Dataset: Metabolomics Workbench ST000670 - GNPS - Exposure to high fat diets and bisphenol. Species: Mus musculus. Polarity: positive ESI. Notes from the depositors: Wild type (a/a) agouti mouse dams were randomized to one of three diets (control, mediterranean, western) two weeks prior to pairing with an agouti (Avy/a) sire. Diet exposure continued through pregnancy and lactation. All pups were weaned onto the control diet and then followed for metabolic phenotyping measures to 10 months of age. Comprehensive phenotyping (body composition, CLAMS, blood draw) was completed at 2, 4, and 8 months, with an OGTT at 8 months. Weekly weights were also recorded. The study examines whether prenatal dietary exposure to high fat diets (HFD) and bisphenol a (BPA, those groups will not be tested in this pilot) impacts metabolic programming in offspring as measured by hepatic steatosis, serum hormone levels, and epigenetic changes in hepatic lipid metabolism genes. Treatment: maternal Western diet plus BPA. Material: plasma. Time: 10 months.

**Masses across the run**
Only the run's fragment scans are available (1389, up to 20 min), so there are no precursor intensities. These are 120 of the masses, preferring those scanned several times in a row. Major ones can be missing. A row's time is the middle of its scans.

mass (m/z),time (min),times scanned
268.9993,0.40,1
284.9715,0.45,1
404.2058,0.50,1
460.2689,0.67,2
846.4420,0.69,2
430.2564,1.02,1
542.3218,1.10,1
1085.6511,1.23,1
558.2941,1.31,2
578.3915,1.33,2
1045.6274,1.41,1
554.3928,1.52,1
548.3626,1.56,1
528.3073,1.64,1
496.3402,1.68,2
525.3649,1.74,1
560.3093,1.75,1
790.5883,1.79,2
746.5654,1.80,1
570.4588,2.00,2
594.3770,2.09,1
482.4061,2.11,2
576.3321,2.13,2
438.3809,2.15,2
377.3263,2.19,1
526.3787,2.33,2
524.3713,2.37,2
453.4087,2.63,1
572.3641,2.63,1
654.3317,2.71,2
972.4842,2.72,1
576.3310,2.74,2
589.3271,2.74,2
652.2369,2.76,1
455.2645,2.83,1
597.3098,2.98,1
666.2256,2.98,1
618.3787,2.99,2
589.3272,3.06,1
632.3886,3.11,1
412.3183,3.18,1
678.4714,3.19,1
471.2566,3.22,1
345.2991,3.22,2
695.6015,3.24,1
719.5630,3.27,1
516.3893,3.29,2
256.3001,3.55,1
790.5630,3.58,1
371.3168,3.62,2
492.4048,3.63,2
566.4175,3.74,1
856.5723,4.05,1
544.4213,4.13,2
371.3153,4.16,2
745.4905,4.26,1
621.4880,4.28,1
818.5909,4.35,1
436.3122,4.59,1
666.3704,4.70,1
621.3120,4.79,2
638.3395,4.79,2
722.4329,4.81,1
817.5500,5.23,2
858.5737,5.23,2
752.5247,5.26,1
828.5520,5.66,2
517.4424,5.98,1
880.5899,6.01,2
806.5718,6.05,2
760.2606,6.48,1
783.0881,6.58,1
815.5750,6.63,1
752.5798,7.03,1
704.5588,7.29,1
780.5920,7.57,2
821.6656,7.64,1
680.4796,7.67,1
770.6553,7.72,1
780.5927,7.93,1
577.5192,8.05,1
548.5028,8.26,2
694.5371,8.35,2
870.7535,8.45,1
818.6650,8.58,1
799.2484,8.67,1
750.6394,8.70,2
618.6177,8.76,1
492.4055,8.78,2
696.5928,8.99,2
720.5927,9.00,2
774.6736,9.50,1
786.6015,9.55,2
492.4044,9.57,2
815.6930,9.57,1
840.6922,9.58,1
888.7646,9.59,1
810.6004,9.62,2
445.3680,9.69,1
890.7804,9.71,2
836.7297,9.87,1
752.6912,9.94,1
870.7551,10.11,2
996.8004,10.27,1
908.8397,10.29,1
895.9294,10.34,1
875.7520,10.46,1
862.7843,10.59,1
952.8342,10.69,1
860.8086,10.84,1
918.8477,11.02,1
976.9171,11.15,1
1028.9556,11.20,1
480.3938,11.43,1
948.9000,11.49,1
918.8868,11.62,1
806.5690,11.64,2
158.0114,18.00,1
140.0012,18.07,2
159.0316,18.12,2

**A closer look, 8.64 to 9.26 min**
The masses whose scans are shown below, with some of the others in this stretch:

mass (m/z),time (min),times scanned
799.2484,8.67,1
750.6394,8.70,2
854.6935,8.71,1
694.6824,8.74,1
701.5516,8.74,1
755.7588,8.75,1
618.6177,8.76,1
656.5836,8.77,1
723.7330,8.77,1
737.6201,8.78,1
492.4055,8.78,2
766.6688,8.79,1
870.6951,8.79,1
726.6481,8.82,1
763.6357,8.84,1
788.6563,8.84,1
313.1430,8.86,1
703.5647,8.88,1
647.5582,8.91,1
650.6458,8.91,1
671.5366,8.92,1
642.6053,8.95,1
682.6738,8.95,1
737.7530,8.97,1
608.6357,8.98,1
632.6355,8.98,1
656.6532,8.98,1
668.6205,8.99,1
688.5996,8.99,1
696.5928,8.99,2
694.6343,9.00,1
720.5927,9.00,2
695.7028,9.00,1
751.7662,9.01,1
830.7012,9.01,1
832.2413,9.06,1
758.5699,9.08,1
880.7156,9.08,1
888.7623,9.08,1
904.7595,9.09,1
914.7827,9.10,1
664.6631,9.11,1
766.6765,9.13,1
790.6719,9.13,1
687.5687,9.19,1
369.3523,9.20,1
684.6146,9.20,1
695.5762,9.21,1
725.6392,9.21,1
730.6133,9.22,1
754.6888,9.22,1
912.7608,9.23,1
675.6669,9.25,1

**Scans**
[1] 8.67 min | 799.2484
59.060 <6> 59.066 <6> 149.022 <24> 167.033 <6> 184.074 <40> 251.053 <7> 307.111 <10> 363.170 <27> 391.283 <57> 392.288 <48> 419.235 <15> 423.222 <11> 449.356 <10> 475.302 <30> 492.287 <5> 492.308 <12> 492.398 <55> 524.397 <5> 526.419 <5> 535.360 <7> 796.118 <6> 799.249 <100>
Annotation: By mass alone: 59.060 C2H7N2+. Formula: undetermined. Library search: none.

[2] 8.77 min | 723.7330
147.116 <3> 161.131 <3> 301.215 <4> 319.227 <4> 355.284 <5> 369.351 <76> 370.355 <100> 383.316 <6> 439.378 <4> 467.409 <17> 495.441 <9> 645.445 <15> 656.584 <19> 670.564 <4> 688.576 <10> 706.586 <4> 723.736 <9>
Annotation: Ranked ion formulas (unconfirmed): C46H95N2O3+ 0.19. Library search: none.

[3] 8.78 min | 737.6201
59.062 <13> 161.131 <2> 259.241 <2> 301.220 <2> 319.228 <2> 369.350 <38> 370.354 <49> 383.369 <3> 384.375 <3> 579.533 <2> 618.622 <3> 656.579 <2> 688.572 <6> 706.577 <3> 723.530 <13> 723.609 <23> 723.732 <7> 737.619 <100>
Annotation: Best ion formula, uncertain: C47H81N2O4+. Another ion of the same compound would help confirm this.
Peaks: m/z 369.350 C27H45+ | m/z 383.369 C28H47+ | m/z 579.533 C37H71O4+ (C10H10N2 lost) | m/z 706.577 C46H76NO4+ (CH5N lost) | m/z 737.619 C47H81N2O4+ (precursor)

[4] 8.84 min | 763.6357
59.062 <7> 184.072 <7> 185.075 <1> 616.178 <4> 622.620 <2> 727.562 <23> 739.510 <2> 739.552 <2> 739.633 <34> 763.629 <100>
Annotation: Best ion formula, uncertain: C49H83N2O4+. Another ion of the same compound would help confirm this.

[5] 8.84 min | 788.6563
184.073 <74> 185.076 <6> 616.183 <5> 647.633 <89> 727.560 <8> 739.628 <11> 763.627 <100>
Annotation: Ion formula C45H91NO7P+; adduct and structure open. Class: Glycerophospholipids.
Peaks: m/z 184.073 C5H15NO4P+ | m/z 647.633 C43H83O3+ (C2H8NO4P lost)

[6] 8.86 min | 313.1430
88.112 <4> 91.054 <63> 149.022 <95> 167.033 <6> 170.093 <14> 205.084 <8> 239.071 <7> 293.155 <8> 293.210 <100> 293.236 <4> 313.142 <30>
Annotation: Ion formula C19H21O4+; adduct and structure open.
Peaks: m/z 91.054 C7H7+ | m/z 149.022 C8H5O3+ (C11H16O lost) | m/z 167.033 C8H7O4+ (C11H14 lost) | m/z 205.084 C12H13O3+ (C7H8O lost) | m/z 239.071 C15H11O3+ (C4H10O lost) | m/z 313.142 C19H21O4+ (precursor)

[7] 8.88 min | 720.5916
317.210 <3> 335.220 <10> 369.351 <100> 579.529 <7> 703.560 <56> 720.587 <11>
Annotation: Tentatively CCCCCC(O)C=CC1C(=O)C=CC1CC=CCCCC(=O)OC1CCC2(C)C(=CCC3C2CCC2(C)C(C(C)CCCC(C)C)CCC32)C1 (C47H74O4, [M+NH4]+). Class: Steroids and steroid derivatives.
Peaks: m/z 335.220 C20H31O4+ | m/z 369.351 C27H45+ | m/z 720.587 C47H78NO4+ (precursor)
Ranked candidates for C47H74O4 [M+NH4]+: 62% CCCCCC(O)C=CC1C(=O)C=CC1CC=CCCCC(=O)OC1CCC2(C)C(=CCC3C2CCC2(C)C(C(C)CCCC(C)C)CCC32)C1 | 38% something else

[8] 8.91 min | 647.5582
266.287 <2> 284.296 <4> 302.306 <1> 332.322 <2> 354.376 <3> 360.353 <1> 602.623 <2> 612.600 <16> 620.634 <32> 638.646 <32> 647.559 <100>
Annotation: Ion formula C39H76NaO5+; adduct and structure open. A better scan would help confirm this.

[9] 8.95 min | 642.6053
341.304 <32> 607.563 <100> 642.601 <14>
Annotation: Best ion formula, uncertain: C39H80NO5+.
Peaks: m/z 341.304 C21H41O3+ | m/z 607.563 C39H75O4+ (H2O + NH3 lost) | m/z 642.601 C39H80NO5+ (precursor)

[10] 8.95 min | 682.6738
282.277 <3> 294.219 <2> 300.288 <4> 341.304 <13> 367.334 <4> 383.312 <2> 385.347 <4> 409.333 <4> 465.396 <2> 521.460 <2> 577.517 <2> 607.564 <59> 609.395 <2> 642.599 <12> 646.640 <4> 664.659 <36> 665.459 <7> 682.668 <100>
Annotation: Best ion formula, uncertain: C43H88NO4+.

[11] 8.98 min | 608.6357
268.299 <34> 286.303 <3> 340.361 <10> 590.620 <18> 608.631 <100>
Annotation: Ion C40H82NO2+, likely [M+H]+ of C40H81NO2; structure open. Class: Fatty Acyls.
Peaks: m/z 268.299 C18H38N+ | m/z 590.620 C40H80NO+ (H2O lost) | m/z 608.631 C40H82NO2+ (precursor)

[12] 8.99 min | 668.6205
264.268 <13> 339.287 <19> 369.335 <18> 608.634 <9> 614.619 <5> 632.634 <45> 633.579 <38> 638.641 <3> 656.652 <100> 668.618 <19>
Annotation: Ion formula C41H82NO5+; adduct and structure open. Much of the strong signal is not assigned to this ion.

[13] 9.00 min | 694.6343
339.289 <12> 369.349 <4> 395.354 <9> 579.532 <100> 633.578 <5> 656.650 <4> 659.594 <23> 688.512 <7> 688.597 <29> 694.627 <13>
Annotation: Ion C43H84NO5+, likely [M+NH4]+ of C43H80O5; structure open. Class: Glycerolipids.
Peaks: m/z 339.289 C21H39O3+ | m/z 369.349 C27H45+ | m/z 395.354 C25H47O3+ | m/z 579.532 C37H71O4+ (C6H13NO lost) | m/z 633.578 C41H77O4+ (C2H7NO lost) | m/z 659.594 C43H79O4+ (H2O + NH3 lost) | m/z 694.627 C43H84NO5+ (precursor)

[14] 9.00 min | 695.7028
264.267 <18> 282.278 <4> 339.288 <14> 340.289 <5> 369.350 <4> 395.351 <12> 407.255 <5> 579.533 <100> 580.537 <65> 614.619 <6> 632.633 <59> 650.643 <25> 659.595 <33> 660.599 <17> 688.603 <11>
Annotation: Best ion formula, uncertain: C44H91N2O3+. Much of the strong signal is not assigned to this ion.

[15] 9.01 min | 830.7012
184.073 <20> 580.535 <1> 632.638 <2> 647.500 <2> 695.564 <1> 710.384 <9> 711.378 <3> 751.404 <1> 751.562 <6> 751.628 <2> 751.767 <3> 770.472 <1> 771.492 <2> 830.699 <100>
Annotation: ether phosphatidylcholine; PC O-40:1; C48H96NO7P; [M+H]+. Sum composition; the individual chains are not resolved.
Peaks: m/z 184.073 C5H15NO4P+ | m/z 647.500 C36H72O7P+ (C12H25N lost) | m/z 830.699 C48H97NO7P+ (precursor)

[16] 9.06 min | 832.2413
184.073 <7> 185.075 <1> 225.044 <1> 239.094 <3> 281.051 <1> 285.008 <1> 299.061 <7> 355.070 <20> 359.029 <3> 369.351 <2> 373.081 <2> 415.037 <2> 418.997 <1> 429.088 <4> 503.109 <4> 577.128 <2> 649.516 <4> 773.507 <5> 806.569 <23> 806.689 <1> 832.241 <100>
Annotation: Likely siloxane background ion. A better scan would help confirm this.

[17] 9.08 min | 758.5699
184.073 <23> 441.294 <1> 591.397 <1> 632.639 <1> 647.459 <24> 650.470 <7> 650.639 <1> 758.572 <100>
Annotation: Fragments are those of a phosphatidylcholine. Mass fits PC 34:2, C42H80NO8P, as [M+H]+.
Peaks: m/z 184.073 C5H15NO4P+ | m/z 758.572 C42H81NO8P+ (precursor)

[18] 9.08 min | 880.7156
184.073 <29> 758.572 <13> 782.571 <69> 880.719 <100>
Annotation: Best ion formula, uncertain: C52H99NO7P+. A better scan would help confirm this.

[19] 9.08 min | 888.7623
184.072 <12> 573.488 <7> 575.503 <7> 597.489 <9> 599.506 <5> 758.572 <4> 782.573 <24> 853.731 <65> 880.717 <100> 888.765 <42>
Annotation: Ion formula C55H102NO7+; adduct and structure open. Much of the strong signal is not assigned to this ion.

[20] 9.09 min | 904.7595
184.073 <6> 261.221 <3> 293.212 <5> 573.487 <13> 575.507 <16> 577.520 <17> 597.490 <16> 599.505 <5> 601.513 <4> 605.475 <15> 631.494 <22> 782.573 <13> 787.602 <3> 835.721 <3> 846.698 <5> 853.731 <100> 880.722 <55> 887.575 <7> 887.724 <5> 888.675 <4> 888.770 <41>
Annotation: Ion formula C55H102NO8+; adduct and structure open. A better scan would help confirm this.

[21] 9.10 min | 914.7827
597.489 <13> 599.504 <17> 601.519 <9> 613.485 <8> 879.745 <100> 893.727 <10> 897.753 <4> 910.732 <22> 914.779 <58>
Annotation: Ion C57H104NO7+, likely [M+NH4]+ of C57H100O7; structure open. Class: Glycerolipids.
Peaks: m/z 597.489 C39H65O4+ | m/z 599.504 C39H67O4+ | m/z 601.519 C39H69O4+ | m/z 613.485 C39H65O5+ | m/z 879.745 C57H99O6+ (H2O + NH3 lost) | m/z 914.779 C57H104NO7+ (precursor)

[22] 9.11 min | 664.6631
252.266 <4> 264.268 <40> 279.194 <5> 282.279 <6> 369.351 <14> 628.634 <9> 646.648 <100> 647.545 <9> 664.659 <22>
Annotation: Lipid: Cer 18:1;O2/25:0 (C43H85NO3, [M+H]+). Double-bond positions are not determined.
Peaks: m/z 264.268 C18H34N+ | m/z 282.279 C18H36NO+ | m/z 646.648 C43H84NO2+ (H2O lost) | m/z 664.659 C43H86NO3+ (precursor)

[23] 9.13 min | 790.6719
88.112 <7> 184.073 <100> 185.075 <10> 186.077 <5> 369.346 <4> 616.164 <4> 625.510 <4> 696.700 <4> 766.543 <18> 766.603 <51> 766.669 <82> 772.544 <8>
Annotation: Lipid: PC O-37:0 (C45H92NO7P, [M+H]+).
Peaks: m/z 88.112 C5H14N+ | m/z 184.073 C5H15NO4P+

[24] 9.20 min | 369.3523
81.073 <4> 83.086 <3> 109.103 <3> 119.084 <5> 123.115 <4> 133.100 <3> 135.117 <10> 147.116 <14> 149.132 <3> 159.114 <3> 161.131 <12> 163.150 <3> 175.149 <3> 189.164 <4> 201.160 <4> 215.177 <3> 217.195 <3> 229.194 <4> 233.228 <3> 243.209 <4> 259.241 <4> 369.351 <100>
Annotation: Ion formula C27H45+; adduct and structure open. Class: Steroids and steroid derivatives.
Peaks: m/z 83.086 C6H11+ | m/z 119.084 C9H11+ | m/z 135.117 C10H15+ | m/z 147.116 C11H15+ | m/z 149.132 C11H17+ | m/z 161.131 C12H17+ | m/z 175.149 C13H19+ (C14H26 lost) | m/z 189.164 C14H21+ (C13H24 lost) | m/z 217.195 C16H25+ (C11H20 lost) | m/z 229.194 C17H25+ (C10H20 lost) | m/z 233.228 C17H29+ (C10H16 lost) | m/z 259.241 C19H31+ (C8H14 lost) | m/z 369.351 C27H45+ (precursor)

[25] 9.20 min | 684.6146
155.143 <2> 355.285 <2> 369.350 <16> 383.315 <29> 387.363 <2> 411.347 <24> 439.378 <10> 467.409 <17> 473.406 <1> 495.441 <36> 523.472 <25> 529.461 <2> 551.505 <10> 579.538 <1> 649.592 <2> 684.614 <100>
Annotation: Level 3: TG 38:0 | C41H78O6 | [M+NH4]+. Sum composition; the individual chains are not resolved.
Peaks: m/z 155.143 C10H19O+ | m/z 355.285 C21H39O4+ | m/z 369.350 C27H45+ | m/z 383.315 C23H43O4+ | m/z 411.347 C25H47O4+ | m/z 439.378 C27H51O4+ | m/z 467.409 C29H55O4+ | m/z 495.441 C31H59O4+ (C10H23NO2 lost) | m/z 523.472 C33H63O4+ (C8H19NO2 lost) | m/z 551.505 C35H67O4+ (C6H15NO2 lost) | m/z 684.614 C41H82NO6+ (precursor)

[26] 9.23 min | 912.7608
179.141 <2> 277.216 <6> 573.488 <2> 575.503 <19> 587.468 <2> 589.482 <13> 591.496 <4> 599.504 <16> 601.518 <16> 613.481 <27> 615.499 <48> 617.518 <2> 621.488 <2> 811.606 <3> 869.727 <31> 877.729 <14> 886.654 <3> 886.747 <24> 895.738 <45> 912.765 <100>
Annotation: Ion formula C57H102NO7+; adduct and structure open. Class: Glycerolipids.
Peaks: m/z 277.216 C18H29O2+ | m/z 573.488 C37H65O4+ | m/z 575.503 C37H67O4+ | m/z 587.468 C37H63O5+ | m/z 589.482 C37H65O5+ | m/z 591.496 C37H67O5+ | m/z 599.504 C39H67O4+ | m/z 601.518 C39H69O4+ | m/z 613.481 C39H65O5+ | m/z 615.499 C39H67O5+ | m/z 869.727 C55H97O7+ (C2H5N lost) | m/z 877.729 C57H97O6+ (H2O + NH3 lost) | m/z 886.747 C55H100NO7+ (C2H2 lost) | m/z 895.738 C57H99O7+ (NH3 lost) | m/z 912.765 C57H102NO7+ (precursor)

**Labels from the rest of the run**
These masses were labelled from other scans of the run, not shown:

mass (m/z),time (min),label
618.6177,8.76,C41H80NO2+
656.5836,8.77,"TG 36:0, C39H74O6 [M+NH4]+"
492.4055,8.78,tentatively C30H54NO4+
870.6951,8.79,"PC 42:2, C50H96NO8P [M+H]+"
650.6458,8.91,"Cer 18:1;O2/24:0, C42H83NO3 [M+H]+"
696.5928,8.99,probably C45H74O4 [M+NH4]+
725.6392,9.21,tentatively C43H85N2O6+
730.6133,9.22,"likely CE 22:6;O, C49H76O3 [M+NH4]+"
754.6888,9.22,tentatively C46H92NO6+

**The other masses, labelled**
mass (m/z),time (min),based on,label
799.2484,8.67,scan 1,unknown
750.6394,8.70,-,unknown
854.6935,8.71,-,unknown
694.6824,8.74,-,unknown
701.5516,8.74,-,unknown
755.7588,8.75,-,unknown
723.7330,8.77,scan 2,unknown
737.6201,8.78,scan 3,tentatively C47H81N2O4+
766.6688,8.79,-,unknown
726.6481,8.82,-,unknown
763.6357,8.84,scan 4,tentatively C49H83N2O4+
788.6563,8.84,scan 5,C45H91NO7P+
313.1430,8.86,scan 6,C19H21O4+
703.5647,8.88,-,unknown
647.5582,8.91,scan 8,probably C39H76NaO5+
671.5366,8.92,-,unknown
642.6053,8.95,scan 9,tentatively C39H80NO5+
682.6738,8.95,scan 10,tentatively C43H88NO4+
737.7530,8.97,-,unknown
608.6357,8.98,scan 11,probably C40H81NO2 [M+H]+
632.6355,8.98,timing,probably [M+H-H2O]+ of the molecule that gives 650.6458 (Cer 18:1;O2/24:0)
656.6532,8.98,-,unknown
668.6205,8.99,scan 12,probably C41H82NO5+ (the spectrum may be mixed)
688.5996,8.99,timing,probably [M+K]+ of the molecule that gives 650.6458 (Cer 18:1;O2/24:0)
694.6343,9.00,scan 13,probably C43H80O5 [M+NH4]+
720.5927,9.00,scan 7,"tentatively CCCCCC(O)C=CC1C(=O)C=CC1CC=CCCCC(=O)OC1CCC2(C)C(=CCC3C2CCC2(C)C(C(C)CCCC(C)C)CCC32)C1, C47H74O4 [M+NH4]+"
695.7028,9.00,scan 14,tentatively C44H91N2O3+ (the spectrum may be mixed)
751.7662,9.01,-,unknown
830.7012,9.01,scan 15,"PC O-40:1, C48H96NO7P [M+H]+"
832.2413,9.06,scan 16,probably a siloxane background ion
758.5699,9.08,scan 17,"PC 34:2, C42H80NO8P [M+H]+"
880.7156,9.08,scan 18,tentatively C52H99NO7P+
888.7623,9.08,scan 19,probably C55H102NO7+ (the spectrum may be mixed)
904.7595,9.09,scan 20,probably C55H102NO8+
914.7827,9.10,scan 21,probably C57H100O7 [M+NH4]+
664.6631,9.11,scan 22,"Cer 18:1;O2/25:0, C43H85NO3 [M+H]+"
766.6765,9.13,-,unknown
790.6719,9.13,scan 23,"PC O-37:0, C45H92NO7P [M+H]+"
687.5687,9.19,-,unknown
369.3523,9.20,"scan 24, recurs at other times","C27H45+ (perhaps background, or a peak's tail)"
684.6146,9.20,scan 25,"TG 38:0, C41H78O6 [M+NH4]+"
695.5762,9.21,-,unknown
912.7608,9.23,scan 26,C57H102NO7+
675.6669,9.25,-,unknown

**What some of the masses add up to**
- At 8.91 min, 3 masses probably come from one molecule, Cer 18:1;O2/24:0 (C42H83NO3): 650.6458 [M+H]+, 688.5996 [M+K]+ and 632.6355 [M+H-H2O]+.